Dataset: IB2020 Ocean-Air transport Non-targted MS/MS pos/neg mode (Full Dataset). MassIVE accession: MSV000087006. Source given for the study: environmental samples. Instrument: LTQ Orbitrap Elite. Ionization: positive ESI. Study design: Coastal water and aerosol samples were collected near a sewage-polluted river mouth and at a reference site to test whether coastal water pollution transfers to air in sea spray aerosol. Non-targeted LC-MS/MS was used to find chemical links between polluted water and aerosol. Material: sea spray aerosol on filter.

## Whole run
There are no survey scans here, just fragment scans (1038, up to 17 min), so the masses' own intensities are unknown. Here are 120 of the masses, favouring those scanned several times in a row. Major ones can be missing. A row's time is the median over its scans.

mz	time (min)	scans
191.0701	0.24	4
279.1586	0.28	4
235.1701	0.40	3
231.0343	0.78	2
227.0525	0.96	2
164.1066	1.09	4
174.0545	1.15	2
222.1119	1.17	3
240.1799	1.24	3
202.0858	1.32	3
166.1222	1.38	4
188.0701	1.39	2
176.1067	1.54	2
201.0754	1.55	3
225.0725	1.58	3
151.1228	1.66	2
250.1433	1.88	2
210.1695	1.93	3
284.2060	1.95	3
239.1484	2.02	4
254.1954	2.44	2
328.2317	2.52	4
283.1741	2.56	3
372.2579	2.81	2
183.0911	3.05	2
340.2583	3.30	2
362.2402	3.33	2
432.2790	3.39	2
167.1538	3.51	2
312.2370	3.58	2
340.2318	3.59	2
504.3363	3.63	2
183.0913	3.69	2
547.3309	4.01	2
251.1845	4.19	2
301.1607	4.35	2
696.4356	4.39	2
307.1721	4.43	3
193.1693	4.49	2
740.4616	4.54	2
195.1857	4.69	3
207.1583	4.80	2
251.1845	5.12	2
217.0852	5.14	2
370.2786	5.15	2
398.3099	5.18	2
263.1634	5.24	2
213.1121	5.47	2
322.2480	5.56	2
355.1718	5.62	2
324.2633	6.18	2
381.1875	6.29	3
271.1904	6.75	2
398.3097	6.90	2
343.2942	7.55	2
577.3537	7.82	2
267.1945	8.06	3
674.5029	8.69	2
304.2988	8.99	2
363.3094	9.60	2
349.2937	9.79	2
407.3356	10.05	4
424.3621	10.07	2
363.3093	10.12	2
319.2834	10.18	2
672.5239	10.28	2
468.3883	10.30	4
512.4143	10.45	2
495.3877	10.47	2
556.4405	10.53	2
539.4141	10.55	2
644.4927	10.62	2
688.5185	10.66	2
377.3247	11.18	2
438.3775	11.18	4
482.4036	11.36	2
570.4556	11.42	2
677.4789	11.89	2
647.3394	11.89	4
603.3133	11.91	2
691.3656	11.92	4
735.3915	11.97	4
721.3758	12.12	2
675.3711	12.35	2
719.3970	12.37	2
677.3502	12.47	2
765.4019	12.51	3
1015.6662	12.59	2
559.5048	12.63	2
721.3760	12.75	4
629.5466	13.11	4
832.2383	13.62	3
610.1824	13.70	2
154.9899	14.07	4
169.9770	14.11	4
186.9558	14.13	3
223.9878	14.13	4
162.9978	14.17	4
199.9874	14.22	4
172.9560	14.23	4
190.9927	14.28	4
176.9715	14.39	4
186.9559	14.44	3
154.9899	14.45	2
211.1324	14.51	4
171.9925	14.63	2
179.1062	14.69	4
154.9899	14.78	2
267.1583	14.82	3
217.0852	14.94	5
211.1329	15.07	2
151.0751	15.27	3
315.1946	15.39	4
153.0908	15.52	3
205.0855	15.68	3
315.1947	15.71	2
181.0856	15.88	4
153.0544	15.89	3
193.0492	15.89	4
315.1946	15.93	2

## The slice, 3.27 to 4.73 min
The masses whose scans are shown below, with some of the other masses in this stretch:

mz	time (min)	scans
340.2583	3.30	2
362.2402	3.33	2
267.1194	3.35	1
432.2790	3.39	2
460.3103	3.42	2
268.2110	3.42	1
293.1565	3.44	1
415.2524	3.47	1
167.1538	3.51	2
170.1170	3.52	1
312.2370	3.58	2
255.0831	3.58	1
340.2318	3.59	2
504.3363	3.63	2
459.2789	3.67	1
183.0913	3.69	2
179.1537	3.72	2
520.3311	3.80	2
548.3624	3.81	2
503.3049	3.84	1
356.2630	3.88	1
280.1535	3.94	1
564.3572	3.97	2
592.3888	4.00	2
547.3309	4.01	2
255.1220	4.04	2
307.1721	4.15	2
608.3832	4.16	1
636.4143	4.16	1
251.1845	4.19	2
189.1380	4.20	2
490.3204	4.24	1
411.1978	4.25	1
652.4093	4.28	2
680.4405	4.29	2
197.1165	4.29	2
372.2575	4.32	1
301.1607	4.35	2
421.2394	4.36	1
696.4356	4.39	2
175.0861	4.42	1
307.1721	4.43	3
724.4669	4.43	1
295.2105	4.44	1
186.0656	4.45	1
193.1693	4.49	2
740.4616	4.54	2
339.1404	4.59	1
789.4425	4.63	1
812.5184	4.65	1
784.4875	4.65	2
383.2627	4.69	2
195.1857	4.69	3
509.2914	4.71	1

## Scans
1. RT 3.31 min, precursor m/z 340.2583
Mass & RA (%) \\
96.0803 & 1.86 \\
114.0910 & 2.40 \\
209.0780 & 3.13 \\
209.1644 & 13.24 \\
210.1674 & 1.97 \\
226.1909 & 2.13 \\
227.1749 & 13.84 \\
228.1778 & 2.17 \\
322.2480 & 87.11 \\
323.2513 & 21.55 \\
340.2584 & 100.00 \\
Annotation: Likely O=C1CCCCCNC(=O)CCCCCNC(=O)CCCCCN1 (C18H33N3O3, [M+H]+). Class: Lactams.
Chance of each structure for C18H33N3O3 [M+H]+:
- O=C1CCCCCNC(=O)CCCCCNC(=O)CCCCCN1 (0.75)
- none of these (0.25)
Annotated peaks:
- 209.1644: C12H21N2O+
- 227.1749: C12H23N2O2+
- 322.2480: C18H32N3O2+
- 340.2584: precursor

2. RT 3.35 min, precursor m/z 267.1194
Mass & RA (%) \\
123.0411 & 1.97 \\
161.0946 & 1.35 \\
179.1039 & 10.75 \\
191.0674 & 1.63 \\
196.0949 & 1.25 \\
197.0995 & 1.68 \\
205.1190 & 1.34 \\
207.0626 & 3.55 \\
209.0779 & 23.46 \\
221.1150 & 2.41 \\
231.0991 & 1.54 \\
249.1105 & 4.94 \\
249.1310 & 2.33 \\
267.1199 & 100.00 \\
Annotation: Ion C12H20NaO5+, likely [M+Na]+ of C12H20O5; structure open.
Annotated peaks:
- 123.0411: C5H8NaO2+
- 161.0946: C11H13O+
- 179.1039: C9H16NaO2+
- 191.0674: C9H12NaO3+
- 205.1190: C11H18NaO2+
- 207.0626: C9H12NaO4+
- 209.0779: C9H14NaO4+
- 267.1199: precursor

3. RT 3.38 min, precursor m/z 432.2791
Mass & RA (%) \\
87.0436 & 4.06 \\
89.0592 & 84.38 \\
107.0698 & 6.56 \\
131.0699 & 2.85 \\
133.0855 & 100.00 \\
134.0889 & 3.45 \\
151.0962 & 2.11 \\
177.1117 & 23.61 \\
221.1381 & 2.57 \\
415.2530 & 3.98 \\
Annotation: Likely Nonaethylene glycol, OCCOCCOCCOCCOCCOCCOCCOCCOCCO (C18H38O10, [M+NH4]+). Class: Organooxygen compounds.
Chance of each structure for C18H38O10 [M+NH4]+:
- Nonaethylene glycol, OCCOCCOCCOCCOCCOCCOCCOCCOCCO (0.88)
- none of these (0.12)
Annotated peaks:
- 87.0436: C4H7O2+
- 89.0592: C4H9O2+ (*CCOCCO)
- 107.0698: C4H11O3+ (*OCCOCCO)
- 133.0855: C6H13O3+ (*CCOCCOCCO)
- 177.1117: C8H17O4+ (*CCOCCOCCOCCO)

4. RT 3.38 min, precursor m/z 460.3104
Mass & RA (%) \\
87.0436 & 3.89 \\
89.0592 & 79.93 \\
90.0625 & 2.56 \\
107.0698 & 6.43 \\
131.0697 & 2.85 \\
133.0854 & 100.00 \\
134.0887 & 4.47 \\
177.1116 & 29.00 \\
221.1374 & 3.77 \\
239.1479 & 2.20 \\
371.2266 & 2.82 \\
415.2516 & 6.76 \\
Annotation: Tentatively PEG-10EO, CCOCCOCCOCCOCCOCCOCCOCCOCCOCCO (C20H42O10, [M+NH4]+). Class: Organooxygen compounds.
Chance of each structure for C20H42O10 [M+NH4]+:
- PEG-10EO, CCOCCOCCOCCOCCOCCOCCOCCOCCOCCO (0.55)
- none of these (0.45)
Annotated peaks:
- 89.0592: C4H9O2+
- 107.0698: C4H11O3+
- 133.0854: C6H13O3+
- 177.1116: C8H17O4+
- 415.2516: C18H39O10+

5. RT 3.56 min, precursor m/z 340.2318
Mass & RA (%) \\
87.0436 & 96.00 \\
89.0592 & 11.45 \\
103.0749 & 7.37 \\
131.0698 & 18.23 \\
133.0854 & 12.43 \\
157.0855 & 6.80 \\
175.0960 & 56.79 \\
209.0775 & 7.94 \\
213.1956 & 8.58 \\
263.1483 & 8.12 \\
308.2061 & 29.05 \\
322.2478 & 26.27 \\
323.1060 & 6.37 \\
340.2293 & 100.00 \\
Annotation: Losses from the precursor: CH4O to 308.2061. Small ions: 133.0854 C6H13O3+, 131.0698 C6H11O3+, 103.0749 C5H11O2+, 89.0592 C4H9O2+, 87.0436 C4H7O2+. Tentative formulas, best first: C15H34NO7+ 0.37. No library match.

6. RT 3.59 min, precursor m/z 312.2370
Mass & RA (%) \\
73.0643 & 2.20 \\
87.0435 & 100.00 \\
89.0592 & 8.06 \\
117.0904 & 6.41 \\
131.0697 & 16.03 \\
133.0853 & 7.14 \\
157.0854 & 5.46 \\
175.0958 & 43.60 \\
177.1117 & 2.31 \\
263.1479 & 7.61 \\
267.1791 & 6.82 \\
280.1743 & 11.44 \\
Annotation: Ion C14H34NO6+, likely [M+NH4]+ of C14H30O6; structure open.
Annotated peaks:
- 87.0435: C4H7O2+
- 89.0592: C4H9O2+
- 117.0904: C6H13O2+
- 131.0697: C6H11O3+
- 133.0853: C6H13O3+
- 157.0854: C8H13O3+
- 267.1791: C12H27O6+

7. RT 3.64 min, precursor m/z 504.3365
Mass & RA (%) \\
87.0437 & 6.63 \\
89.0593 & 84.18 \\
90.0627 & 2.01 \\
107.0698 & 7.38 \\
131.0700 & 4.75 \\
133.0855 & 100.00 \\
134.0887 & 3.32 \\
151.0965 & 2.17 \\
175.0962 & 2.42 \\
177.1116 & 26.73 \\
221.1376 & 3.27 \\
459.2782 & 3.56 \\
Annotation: Tentatively CCOCCOCCOCCOCCOCCOCCOCCOCCOCCOCCO (C22H46O11, [M+NH4]+). Class: Organooxygen compounds.
Chance of each structure for C22H46O11 [M+NH4]+:
- CCOCCOCCOCCOCCOCCOCCOCCOCCOCCOCCO (0.64)
- OCCOCCOCCOCCOCCCCOCCOCCOCCOCCOCCO (0.03)
- none of these (0.33)
Annotated peaks:
- 87.0437: C4H7O2+
- 89.0593: C4H9O2+
- 107.0698: C4H11O3+
- 131.0700: C6H11O3+
- 133.0855: C6H13O3+
- 177.1116: C8H17O4+

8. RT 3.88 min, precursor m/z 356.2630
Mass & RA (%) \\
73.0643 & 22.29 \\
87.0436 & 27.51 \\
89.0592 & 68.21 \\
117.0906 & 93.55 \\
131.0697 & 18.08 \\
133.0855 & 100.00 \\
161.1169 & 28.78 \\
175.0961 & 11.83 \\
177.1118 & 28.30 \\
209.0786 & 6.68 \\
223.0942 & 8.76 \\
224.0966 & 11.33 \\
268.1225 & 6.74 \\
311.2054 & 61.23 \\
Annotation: Ion C16H38NO7+, likely [M+NH4]+ of C16H34O7; structure open. Class: Organooxygen compounds.
Annotated peaks:
- 73.0643: C4H9O+
- 87.0436: C4H7O2+
- 89.0592: C4H9O2+
- 117.0906: C6H13O2+
- 131.0697: C6H11O3+
- 133.0855: C6H13O3+
- 161.1169: C8H17O3+
- 175.0961: C8H15O4+
- 177.1118: C8H17O4+
- 311.2054: C14H31O7+

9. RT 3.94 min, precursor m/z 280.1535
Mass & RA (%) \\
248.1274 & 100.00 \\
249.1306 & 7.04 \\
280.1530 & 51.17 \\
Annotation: Composition C15H22NO4+; not identified further.
Annotated peaks:
- 248.1274: C14H18NO3+
- 280.1530: precursor

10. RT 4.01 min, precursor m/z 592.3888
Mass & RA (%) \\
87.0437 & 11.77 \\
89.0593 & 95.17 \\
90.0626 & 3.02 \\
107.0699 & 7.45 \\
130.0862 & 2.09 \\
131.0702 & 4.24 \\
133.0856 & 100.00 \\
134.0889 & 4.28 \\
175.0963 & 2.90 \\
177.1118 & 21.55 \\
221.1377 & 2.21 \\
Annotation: Ion C26H58NO13+, likely [M+NH4]+ of C26H54O13; structure open. Class: Organooxygen compounds.
Chance of each structure for C26H54O13 [M+NH4]+:
- CCOCCOCCOCCOCCOCCOCCOCCOCCOCCOCCOCCOCCO (0.43)
- OCCOCCOCCOCCOCCOCCCCOCCOCCOCCOCCOCCOCCO (0.05)
- none of these (0.52)
Annotated peaks:
- 87.0437: C4H7O2+
- 89.0593: C4H9O2+
- 107.0699: C4H11O3+
- 131.0702: C6H11O3+
- 133.0856: C6H13O3+
- 177.1118: C8H17O4+

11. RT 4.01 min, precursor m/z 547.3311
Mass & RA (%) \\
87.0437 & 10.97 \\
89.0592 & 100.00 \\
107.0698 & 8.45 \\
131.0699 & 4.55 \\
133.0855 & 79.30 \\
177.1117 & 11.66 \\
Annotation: Likely dodecaethylene glycol, OCCOCCOCCOCCOCCOCCOCCOCCOCCOCCOCCOCCO (C24H50O13, [M+H]+). Class: Organooxygen compounds.
Chance of each structure for C24H50O13 [M+H]+:
- dodecaethylene glycol, OCCOCCOCCOCCOCCOCCOCCOCCOCCOCCOCCOCCO (0.84)
- none of these (0.16)
Annotated peaks:
- 87.0437: C4H7O2+
- 89.0592: C4H9O2+ (*CCOCCO)
- 107.0698: C4H11O3+ (*OCCOCCO)
- 131.0699: C6H11O3+
- 133.0855: C6H13O3+ (*CCOCCOCCO)
- 177.1117: C8H17O4+ (*CCOCCOCCOCCO)

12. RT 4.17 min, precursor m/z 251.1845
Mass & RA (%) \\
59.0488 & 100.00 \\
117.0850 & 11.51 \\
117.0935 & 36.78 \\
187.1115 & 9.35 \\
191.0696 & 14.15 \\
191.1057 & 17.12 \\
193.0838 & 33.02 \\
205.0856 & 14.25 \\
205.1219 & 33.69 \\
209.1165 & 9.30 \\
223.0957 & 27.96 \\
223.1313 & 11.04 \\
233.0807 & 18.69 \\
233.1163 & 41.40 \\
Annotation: Composition C12H27O5+; not identified further. A better scan would help confirm this.

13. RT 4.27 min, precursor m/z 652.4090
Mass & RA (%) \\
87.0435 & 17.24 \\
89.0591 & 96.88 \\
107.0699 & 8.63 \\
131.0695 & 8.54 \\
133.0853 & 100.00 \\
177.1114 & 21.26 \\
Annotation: Likely HO-PEG14-OH, OCCOCCOCCOCCOCCOCCOCCOCCOCCOCCOCCOCCOCCOCCO (C28H58O15, [M+NH4]+).
Chance of each structure for C28H58O15 [M+NH4]+:
- HO-PEG14-OH, OCCOCCOCCOCCOCCOCCOCCOCCOCCOCCOCCOCCOCCOCCO (0.86)
- none of these (0.14)
Annotated peaks:
- 87.0435: C4H7O2+
- 89.0591: C4H9O2+ (*CCOCCO)
- 107.0699: C4H11O3+ (*OCCOCCO)
- 131.0695: C6H11O3+
- 133.0853: C6H13O3+ (*CCOCCOCCO)
- 177.1114: C8H17O4+ (*CCOCCOCCOCCO)

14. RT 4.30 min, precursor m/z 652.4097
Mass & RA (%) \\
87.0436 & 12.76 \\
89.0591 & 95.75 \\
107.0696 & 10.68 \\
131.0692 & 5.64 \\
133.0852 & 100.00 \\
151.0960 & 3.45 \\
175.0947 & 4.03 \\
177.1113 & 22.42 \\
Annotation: Level 3: C28H58O15 | [M+NH4]+ | HO-PEG14-OH or isomer | C(COCCOCCOCCOCCOCCOCCOCCOCCOCCO)OCCOCCOCCOCCO.
Annotated peaks:
- 87.0436: C4H7O2+
- 89.0591: C4H9O2+
- 131.0692: C6H11O3+
- 133.0852: C6H13O3+
- 177.1113: C8H17O4+

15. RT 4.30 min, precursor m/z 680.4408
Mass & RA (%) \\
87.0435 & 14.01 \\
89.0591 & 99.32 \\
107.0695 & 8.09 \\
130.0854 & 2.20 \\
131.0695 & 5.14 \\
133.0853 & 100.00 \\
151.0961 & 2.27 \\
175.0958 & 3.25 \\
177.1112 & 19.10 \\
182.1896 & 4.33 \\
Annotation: Ion C30H66NO15+, likely [M+NH4]+ of C30H62O15; structure open. Class: Organooxygen compounds.
Chance of each structure for C30H62O15 [M+NH4]+:
- CCOCCOCCOCCOCCOCCOCCOCCOCCOCCOCCOCCOCCOCCOCCO (0.43)
- OCCOCCOCCOCCOCCOCCOCCCCOCCOCCOCCOCCOCCOCCOCCO (0.17)
- none of these (0.40)
Annotated peaks:
- 87.0435: C4H7O2+
- 89.0591: C4H9O2+
- 107.0695: C4H11O3+
- 131.0695: C6H11O3+
- 133.0853: C6H13O3+
- 177.1112: C8H17O4+
- 182.1896: C12H24N+

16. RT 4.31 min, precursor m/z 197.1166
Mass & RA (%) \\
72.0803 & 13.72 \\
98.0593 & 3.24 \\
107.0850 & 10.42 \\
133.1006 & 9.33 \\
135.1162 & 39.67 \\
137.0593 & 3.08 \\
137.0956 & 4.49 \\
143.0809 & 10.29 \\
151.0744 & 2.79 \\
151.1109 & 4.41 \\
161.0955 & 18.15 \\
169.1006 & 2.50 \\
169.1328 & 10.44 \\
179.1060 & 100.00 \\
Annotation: [M+H]+ of C11H16O3; a weak lead is Loliolide, CC1(C)CC(O)CC2(C)OC(=O)C=C12 or something close to it.
Chance of each structure for C11H16O3 [M+H]+:
- Loliolide, CC1(C)CC(O)CC2(C)OC(=O)C=C12 (0.40)
- none of these (0.60)
Annotated peaks:
- 107.0850: C8H11+
- 133.1006: C10H13+
- 135.1162: C10H15+
- 137.0956: C9H13O+
- 151.1109: C10H15O+
- 161.0955: C11H13O+
- 179.1060: C11H15O2+

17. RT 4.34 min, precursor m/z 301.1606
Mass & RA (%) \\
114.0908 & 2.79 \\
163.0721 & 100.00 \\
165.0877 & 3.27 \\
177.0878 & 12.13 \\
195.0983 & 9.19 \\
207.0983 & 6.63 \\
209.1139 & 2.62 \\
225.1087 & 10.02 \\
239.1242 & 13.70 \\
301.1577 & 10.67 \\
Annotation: Ion C11H21N6O4+, likely [M+H]+ of C11H20N6O4; structure open.
Chance of each structure:
- COCNc1nc(N(CO)COC)nc(N(CO)COC)n1 as [M+H-H2O]+ (0.18)
- COCNc1nc(NC(C)=O)nc(N(COC)COC)n1 as [M+H]+ (0.07)
- COCN(CO)c1nc(NCO)nc(N(COC)COC)n1 as [M+H-H2O]+ (0.06)
- COCNc1nc(N(C)COC)nc(N(C=O)COC)n1 as [M+H]+ (0.04)
- none of these (0.65)
Annotated peaks:
- 163.0721: C6H7N6+
- 195.0983: C7H11N6O+
- 207.0983: C8H11N6O+
- 225.1087: C8H13N6O2+
- 239.1242: C9H15N6O2+
- 301.1577: precursor

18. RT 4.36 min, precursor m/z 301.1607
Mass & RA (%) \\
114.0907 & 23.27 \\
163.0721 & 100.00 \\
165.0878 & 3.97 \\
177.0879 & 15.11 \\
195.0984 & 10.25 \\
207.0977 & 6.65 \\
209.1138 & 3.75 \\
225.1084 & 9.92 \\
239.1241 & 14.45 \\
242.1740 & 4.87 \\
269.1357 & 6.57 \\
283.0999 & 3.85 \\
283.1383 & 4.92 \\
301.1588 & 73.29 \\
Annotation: No formula scored well. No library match.

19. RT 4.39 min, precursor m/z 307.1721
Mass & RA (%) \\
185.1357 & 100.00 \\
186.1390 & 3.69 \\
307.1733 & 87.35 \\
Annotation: Tentative formulas, best first: C18H27O2S+ 0.65. The first would be C18H26O2S as [M+H]+. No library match.

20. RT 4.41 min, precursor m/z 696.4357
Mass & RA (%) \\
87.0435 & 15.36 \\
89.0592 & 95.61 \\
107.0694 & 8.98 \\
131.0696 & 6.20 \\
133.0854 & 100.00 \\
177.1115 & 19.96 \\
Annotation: Likely HO-PEG15-OH, OCCOCCOCCOCCOCCOCCOCCOCCOCCOCCOCCOCCOCCOCCOCCO (C30H62O16, [M+NH4]+). Class: Organooxygen compounds.
Chance of each structure for C30H62O16 [M+NH4]+:
- HO-PEG15-OH, OCCOCCOCCOCCOCCOCCOCCOCCOCCOCCOCCOCCOCCOCCOCCO (0.89)
- none of these (0.11)
Annotated peaks:
- 87.0435: C4H7O2+
- 89.0592: C4H9O2+ (*CCOCCO)
- 107.0694: C4H11O3+ (*OCCOCCO)
- 131.0696: C6H11O3+
- 133.0854: C6H13O3+ (*CCOCCOCCO)
- 177.1115: C8H17O4+ (*CCOCCOCCOCCO)

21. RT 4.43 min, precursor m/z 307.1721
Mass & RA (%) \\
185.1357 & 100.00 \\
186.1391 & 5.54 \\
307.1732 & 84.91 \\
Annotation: Tentative formulas, best first: C18H27O2S+ 0.47. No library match.

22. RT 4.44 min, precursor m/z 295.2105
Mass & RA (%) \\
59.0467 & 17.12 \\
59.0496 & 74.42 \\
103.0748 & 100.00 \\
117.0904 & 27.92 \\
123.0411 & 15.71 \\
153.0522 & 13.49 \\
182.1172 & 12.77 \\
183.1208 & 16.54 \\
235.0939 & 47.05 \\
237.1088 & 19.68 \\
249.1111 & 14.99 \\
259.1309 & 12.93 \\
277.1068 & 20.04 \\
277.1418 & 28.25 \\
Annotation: Ion C14H31O6+, likely [M+H]+ of C14H30O6; structure open.

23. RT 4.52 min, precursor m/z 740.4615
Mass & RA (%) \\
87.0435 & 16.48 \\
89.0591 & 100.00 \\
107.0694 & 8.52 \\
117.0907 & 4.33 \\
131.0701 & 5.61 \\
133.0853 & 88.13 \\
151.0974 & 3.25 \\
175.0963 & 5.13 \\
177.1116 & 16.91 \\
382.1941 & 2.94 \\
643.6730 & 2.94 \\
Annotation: Likely HO-PEG16-OH, OCCOCCOCCOCCOCCOCCOCCOCCOCCOCCOCCOCCOCCOCCOCCOCCO (C32H66O17, [M+NH4]+). Class: Organooxygen compounds.
Chance of each structure for C32H66O17 [M+NH4]+:
- HO-PEG16-OH, OCCOCCOCCOCCOCCOCCOCCOCCOCCOCCOCCOCCOCCOCCOCCOCCO (0.84)
- none of these (0.16)
Annotated peaks:
- 87.0435: C4H7O2+
- 89.0591: C4H9O2+ (*CCOCCO)
- 107.0694: C4H11O3+ (*OCCOCCO)
- 117.0907: C6H13O2+
- 131.0701: C6H11O3+
- 133.0853: C6H13O3+ (*CCOCCOCCO)
- 175.0963: C8H15O4+
- 177.1116: C8H17O4+ (*CCOCCOCCOCCO)

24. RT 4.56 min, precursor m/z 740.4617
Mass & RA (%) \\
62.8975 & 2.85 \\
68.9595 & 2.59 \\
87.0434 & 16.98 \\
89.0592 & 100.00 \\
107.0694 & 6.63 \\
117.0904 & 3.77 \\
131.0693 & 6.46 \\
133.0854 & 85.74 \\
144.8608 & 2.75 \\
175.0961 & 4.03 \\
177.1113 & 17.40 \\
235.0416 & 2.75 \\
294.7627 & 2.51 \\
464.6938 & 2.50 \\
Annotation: Likely HO-PEG16-OH, OCCOCCOCCOCCOCCOCCOCCOCCOCCOCCOCCOCCOCCOCCOCCOCCO (C32H66O17, [M+NH4]+). Class: Organooxygen compounds.
Chance of each structure for C32H66O17 [M+NH4]+:
- HO-PEG16-OH, OCCOCCOCCOCCOCCOCCOCCOCCOCCOCCOCCOCCOCCOCCOCCOCCO (0.83)
- none of these (0.17)
Annotated peaks:
- 87.0434: C4H7O2+
- 89.0592: C4H9O2+ (*CCOCCO)
- 107.0694: C4H11O3+ (*OCCOCCO)
- 131.0693: C6H11O3+
- 133.0854: C6H13O3+ (*CCOCCOCCO)
- 175.0961: C8H15O4+
- 177.1113: C8H17O4+ (*CCOCCOCCOCCO)

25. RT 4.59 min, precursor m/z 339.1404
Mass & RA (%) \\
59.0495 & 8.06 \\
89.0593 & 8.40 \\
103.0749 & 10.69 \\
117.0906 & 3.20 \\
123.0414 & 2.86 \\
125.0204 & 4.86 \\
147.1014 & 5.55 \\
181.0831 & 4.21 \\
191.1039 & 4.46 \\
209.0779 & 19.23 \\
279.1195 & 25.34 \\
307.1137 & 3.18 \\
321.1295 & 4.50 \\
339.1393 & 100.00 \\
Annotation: Ion C15H24NaO7+, likely [M+Na]+ of C15H24O7; structure open.
Annotated peaks:
- 59.0495: C3H7O+
- 89.0593: C4H9O2+
- 103.0749: C5H11O2+
- 117.0906: C6H13O2+
- 123.0414: C5H8NaO2+
- 125.0204: C4H6NaO3+
- 147.1014: C7H15O3+
- 181.0831: C8H14NaO3+
- 191.1039: C10H16NaO2+
- 209.0779: C9H14NaO4+
- 279.1195: C13H20NaO5+
- 307.1137: C14H20NaO6+
- 321.1295: C15H22NaO6+
- 339.1393: precursor

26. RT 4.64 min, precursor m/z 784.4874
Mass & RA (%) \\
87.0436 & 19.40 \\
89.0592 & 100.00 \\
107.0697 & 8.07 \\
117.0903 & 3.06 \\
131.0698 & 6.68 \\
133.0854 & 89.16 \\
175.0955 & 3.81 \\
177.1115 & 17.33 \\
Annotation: Likely HO-PEG17-OH, OCCOCCOCCOCCOCCOCCOCCOCCOCCOCCOCCOCCOCCOCCOCCOCCOCCO (C34H70O18, [M+NH4]+). Class: Organooxygen compounds.
Chance of each structure for C34H70O18 [M+NH4]+:
- HO-PEG17-OH, OCCOCCOCCOCCOCCOCCOCCOCCOCCOCCOCCOCCOCCOCCOCCOCCOCCO (0.87)
- none of these (0.13)
Annotated peaks:
- 87.0436: C4H7O2+
- 89.0592: C4H9O2+ (*CCOCCO)
- 107.0697: C4H11O3+ (*OCCOCCO)
- 131.0698: C6H11O3+
- 133.0854: C6H13O3+ (*CCOCCOCCO)
- 177.1115: C8H17O4+ (*CCOCCOCCOCCO)

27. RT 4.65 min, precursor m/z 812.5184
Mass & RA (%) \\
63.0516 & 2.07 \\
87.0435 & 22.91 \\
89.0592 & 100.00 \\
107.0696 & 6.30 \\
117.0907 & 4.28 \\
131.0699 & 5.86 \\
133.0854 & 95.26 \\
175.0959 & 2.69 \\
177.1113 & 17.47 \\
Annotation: Ion C36H78NO18+, likely [M+NH4]+ of C36H74O18; structure open. Class: Organooxygen compounds.
Annotated peaks:
- 87.0435: C4H7O2+
- 89.0592: C4H9O2+
- 107.0696: C4H11O3+
- 117.0907: C6H13O2+
- 131.0699: C6H11O3+
- 133.0854: C6H13O3+
- 177.1113: C8H17O4+

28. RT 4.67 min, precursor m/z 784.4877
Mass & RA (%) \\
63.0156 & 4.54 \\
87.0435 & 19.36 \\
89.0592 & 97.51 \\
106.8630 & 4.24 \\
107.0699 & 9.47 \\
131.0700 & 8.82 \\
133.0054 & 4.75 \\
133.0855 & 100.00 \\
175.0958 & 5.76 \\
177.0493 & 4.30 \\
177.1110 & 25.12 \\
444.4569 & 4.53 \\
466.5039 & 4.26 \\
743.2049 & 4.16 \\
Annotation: Likely HO-PEG17-OH, OCCOCCOCCOCCOCCOCCOCCOCCOCCOCCOCCOCCOCCOCCOCCOCCOCCO (C34H70O18, [M+NH4]+). Class: Organooxygen compounds.
Chance of each structure for C34H70O18 [M+NH4]+:
- HO-PEG17-OH, OCCOCCOCCOCCOCCOCCOCCOCCOCCOCCOCCOCCOCCOCCOCCOCCOCCO (0.85)
- none of these (0.15)
Annotated peaks:
- 87.0435: C4H7O2+
- 89.0592: C4H9O2+ (*CCOCCO)
- 107.0699: C4H11O3+ (*OCCOCCO)
- 131.0700: C6H11O3+
- 133.0855: C6H13O3+ (*CCOCCOCCO)
- 175.0958: C8H15O4+
- 177.1110: C8H17O4+ (*CCOCCOCCOCCO)

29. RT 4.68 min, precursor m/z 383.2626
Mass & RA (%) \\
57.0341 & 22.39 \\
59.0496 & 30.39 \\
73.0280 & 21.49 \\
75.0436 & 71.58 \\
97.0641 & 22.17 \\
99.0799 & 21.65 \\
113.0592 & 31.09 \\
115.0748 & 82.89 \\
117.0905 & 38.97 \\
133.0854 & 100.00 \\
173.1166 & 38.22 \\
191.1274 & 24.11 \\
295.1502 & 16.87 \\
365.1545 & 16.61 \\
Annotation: Ion C18H39O8+, likely [M+H]+ of C18H38O8; structure open.
Annotated peaks:
- 57.0341: C3H5O+
- 59.0496: C3H7O+
- 73.0280: C3H5O2+
- 75.0436: C3H7O2+
- 97.0641: C6H9O+
- 99.0799: C6H11O+
- 113.0592: C6H9O2+
- 115.0748: C6H11O2+
- 117.0905: C6H13O2+
- 133.0854: C6H13O3+
- 173.1166: C9H17O3+
- 191.1274: C9H19O4+

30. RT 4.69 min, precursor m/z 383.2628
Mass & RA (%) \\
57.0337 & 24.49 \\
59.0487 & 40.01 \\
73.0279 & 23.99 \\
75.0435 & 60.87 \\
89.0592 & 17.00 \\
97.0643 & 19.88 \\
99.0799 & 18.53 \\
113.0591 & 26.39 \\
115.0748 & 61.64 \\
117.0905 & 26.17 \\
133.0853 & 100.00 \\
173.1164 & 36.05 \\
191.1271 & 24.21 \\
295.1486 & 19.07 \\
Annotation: Ion C18H39O8+, likely [M+H]+ of C18H38O8; structure open.
Annotated peaks:
- 57.0337: C3H5O+
- 59.0487: C3H7O+
- 73.0279: C3H5O2+
- 75.0435: C3H7O2+
- 89.0592: C4H9O2+
- 97.0643: C6H9O+
- 99.0799: C6H11O+
- 113.0591: C6H9O2+
- 115.0748: C6H11O2+
- 117.0905: C6H13O2+
- 133.0853: C6H13O3+
- 173.1164: C9H17O3+
- 191.1271: C9H19O4+

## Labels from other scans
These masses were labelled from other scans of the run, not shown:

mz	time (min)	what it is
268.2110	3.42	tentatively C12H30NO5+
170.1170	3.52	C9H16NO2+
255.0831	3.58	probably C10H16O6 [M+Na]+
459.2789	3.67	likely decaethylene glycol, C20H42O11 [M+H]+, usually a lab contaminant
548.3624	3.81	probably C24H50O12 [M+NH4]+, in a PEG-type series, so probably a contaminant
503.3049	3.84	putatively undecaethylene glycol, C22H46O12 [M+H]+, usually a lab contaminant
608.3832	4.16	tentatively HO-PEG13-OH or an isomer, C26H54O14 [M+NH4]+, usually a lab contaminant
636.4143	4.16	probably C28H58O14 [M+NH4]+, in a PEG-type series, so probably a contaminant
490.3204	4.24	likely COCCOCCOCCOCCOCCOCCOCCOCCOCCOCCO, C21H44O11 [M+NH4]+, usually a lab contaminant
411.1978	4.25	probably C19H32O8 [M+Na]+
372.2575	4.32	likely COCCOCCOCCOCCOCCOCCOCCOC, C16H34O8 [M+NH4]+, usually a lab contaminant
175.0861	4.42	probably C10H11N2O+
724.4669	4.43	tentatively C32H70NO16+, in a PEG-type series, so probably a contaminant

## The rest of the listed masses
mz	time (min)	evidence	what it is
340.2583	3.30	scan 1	likely O=C1CCCCCNC(=O)CCCCCNC(=O)CCCCCN1, C18H33N3O3 [M+H]+, usually a lab contaminant
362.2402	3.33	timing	probably [M+Na]+ of the molecule that gives 340.2583 (likely O=C1CCCCCNC(=O)CCCCCNC(=O)CCCCCN1), usually a lab contaminant
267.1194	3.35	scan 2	probably C12H20O5 [M+Na]+
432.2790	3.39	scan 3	likely Nonaethylene glycol, C18H38O10 [M+NH4]+, usually a lab contaminant
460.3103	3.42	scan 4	tentatively PEG-10EO, C20H42O10 [M+NH4]+, usually a lab contaminant
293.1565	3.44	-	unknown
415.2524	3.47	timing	probably [M+H]+ of the molecule that gives 432.2790 (likely Nonaethylene glycol), usually a lab contaminant
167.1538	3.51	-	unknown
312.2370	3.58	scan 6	probably C14H30O6 [M+NH4]+
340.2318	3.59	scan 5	unknown
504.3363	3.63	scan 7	tentatively CCOCCOCCOCCOCCOCCOCCOCCOCCOCCOCCO, C22H46O11 [M+NH4]+, usually a lab contaminant
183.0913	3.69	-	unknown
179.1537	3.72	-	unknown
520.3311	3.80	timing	probably [M+NH4]+ of the molecule that gives 503.3049 (putatively undecaethylene glycol), usually a lab contaminant
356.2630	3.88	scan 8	probably C16H34O7 [M+NH4]+
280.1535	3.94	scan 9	C15H22NO4+
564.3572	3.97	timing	probably [M+NH4]+ of the molecule that gives 547.3309 (likely dodecaethylene glycol), usually a lab contaminant
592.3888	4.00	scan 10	probably C26H54O13 [M+NH4]+, in a PEG-type series, so probably a contaminant
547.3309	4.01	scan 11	likely dodecaethylene glycol, C24H50O13 [M+H]+, usually a lab contaminant
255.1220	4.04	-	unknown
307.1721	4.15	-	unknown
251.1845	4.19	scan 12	probably C12H27O5+
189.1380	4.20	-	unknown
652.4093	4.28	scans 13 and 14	likely HO-PEG14-OH, C28H58O15 [M+NH4]+, usually a lab contaminant
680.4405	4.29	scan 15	probably C30H62O15 [M+NH4]+, in a PEG-type series, so probably a contaminant
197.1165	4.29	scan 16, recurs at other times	tentatively Loliolide or an isomer, C11H16O3 [M+H]+ (perhaps background, or a peak's tail)
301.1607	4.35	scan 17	probably C11H20N6O4 [M+H]+
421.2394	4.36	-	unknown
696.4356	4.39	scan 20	likely HO-PEG15-OH, C30H62O16 [M+NH4]+, usually a lab contaminant
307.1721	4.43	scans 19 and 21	unknown
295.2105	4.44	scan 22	probably C14H30O6 [M+H]+
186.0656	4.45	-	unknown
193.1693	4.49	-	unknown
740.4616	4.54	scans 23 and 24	likely HO-PEG16-OH, C32H66O17 [M+NH4]+, usually a lab contaminant
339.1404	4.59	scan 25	probably C15H24O7 [M+Na]+
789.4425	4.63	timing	probably [M+Na]+ of the molecule that gives 784.4875 (likely HO-PEG17-OH), usually a lab contaminant
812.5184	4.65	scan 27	probably C36H74O18 [M+NH4]+
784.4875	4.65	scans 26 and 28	likely HO-PEG17-OH, C34H70O18 [M+NH4]+, usually a lab contaminant
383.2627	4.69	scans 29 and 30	probably C18H38O8 [M+H]+
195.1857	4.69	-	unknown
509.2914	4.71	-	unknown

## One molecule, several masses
- At 3.30 min, 2 masses probably come from one molecule, likely O=C1CCCCCNC(=O)CCCCCNC(=O)CCCCCN1 (C18H33N3O3), usually a lab contaminant: 340.2583 [M+H]+ and 362.2402 [M+Na]+.
- At 3.39 min, 2 masses probably come from one molecule, likely Nonaethylene glycol (C18H38O10), usually a lab contaminant: 432.2790 [M+NH4]+ and 415.2524 [M+H]+.
- At 3.84 min, 2 masses probably come from one molecule, putatively undecaethylene glycol (C22H46O12), usually a lab contaminant: 503.3049 [M+H]+ and 520.3311 [M+NH4]+.
- At 4.01 min, 2 masses probably come from one molecule, likely dodecaethylene glycol (C24H50O13), usually a lab contaminant: 547.3309 [M+H]+ and 564.3572 [M+NH4]+.
- At 4.65 min, 2 masses probably come from one molecule, likely HO-PEG17-OH (C34H70O18), usually a lab contaminant: 784.4875 [M+NH4]+ and 789.4425 [M+Na]+.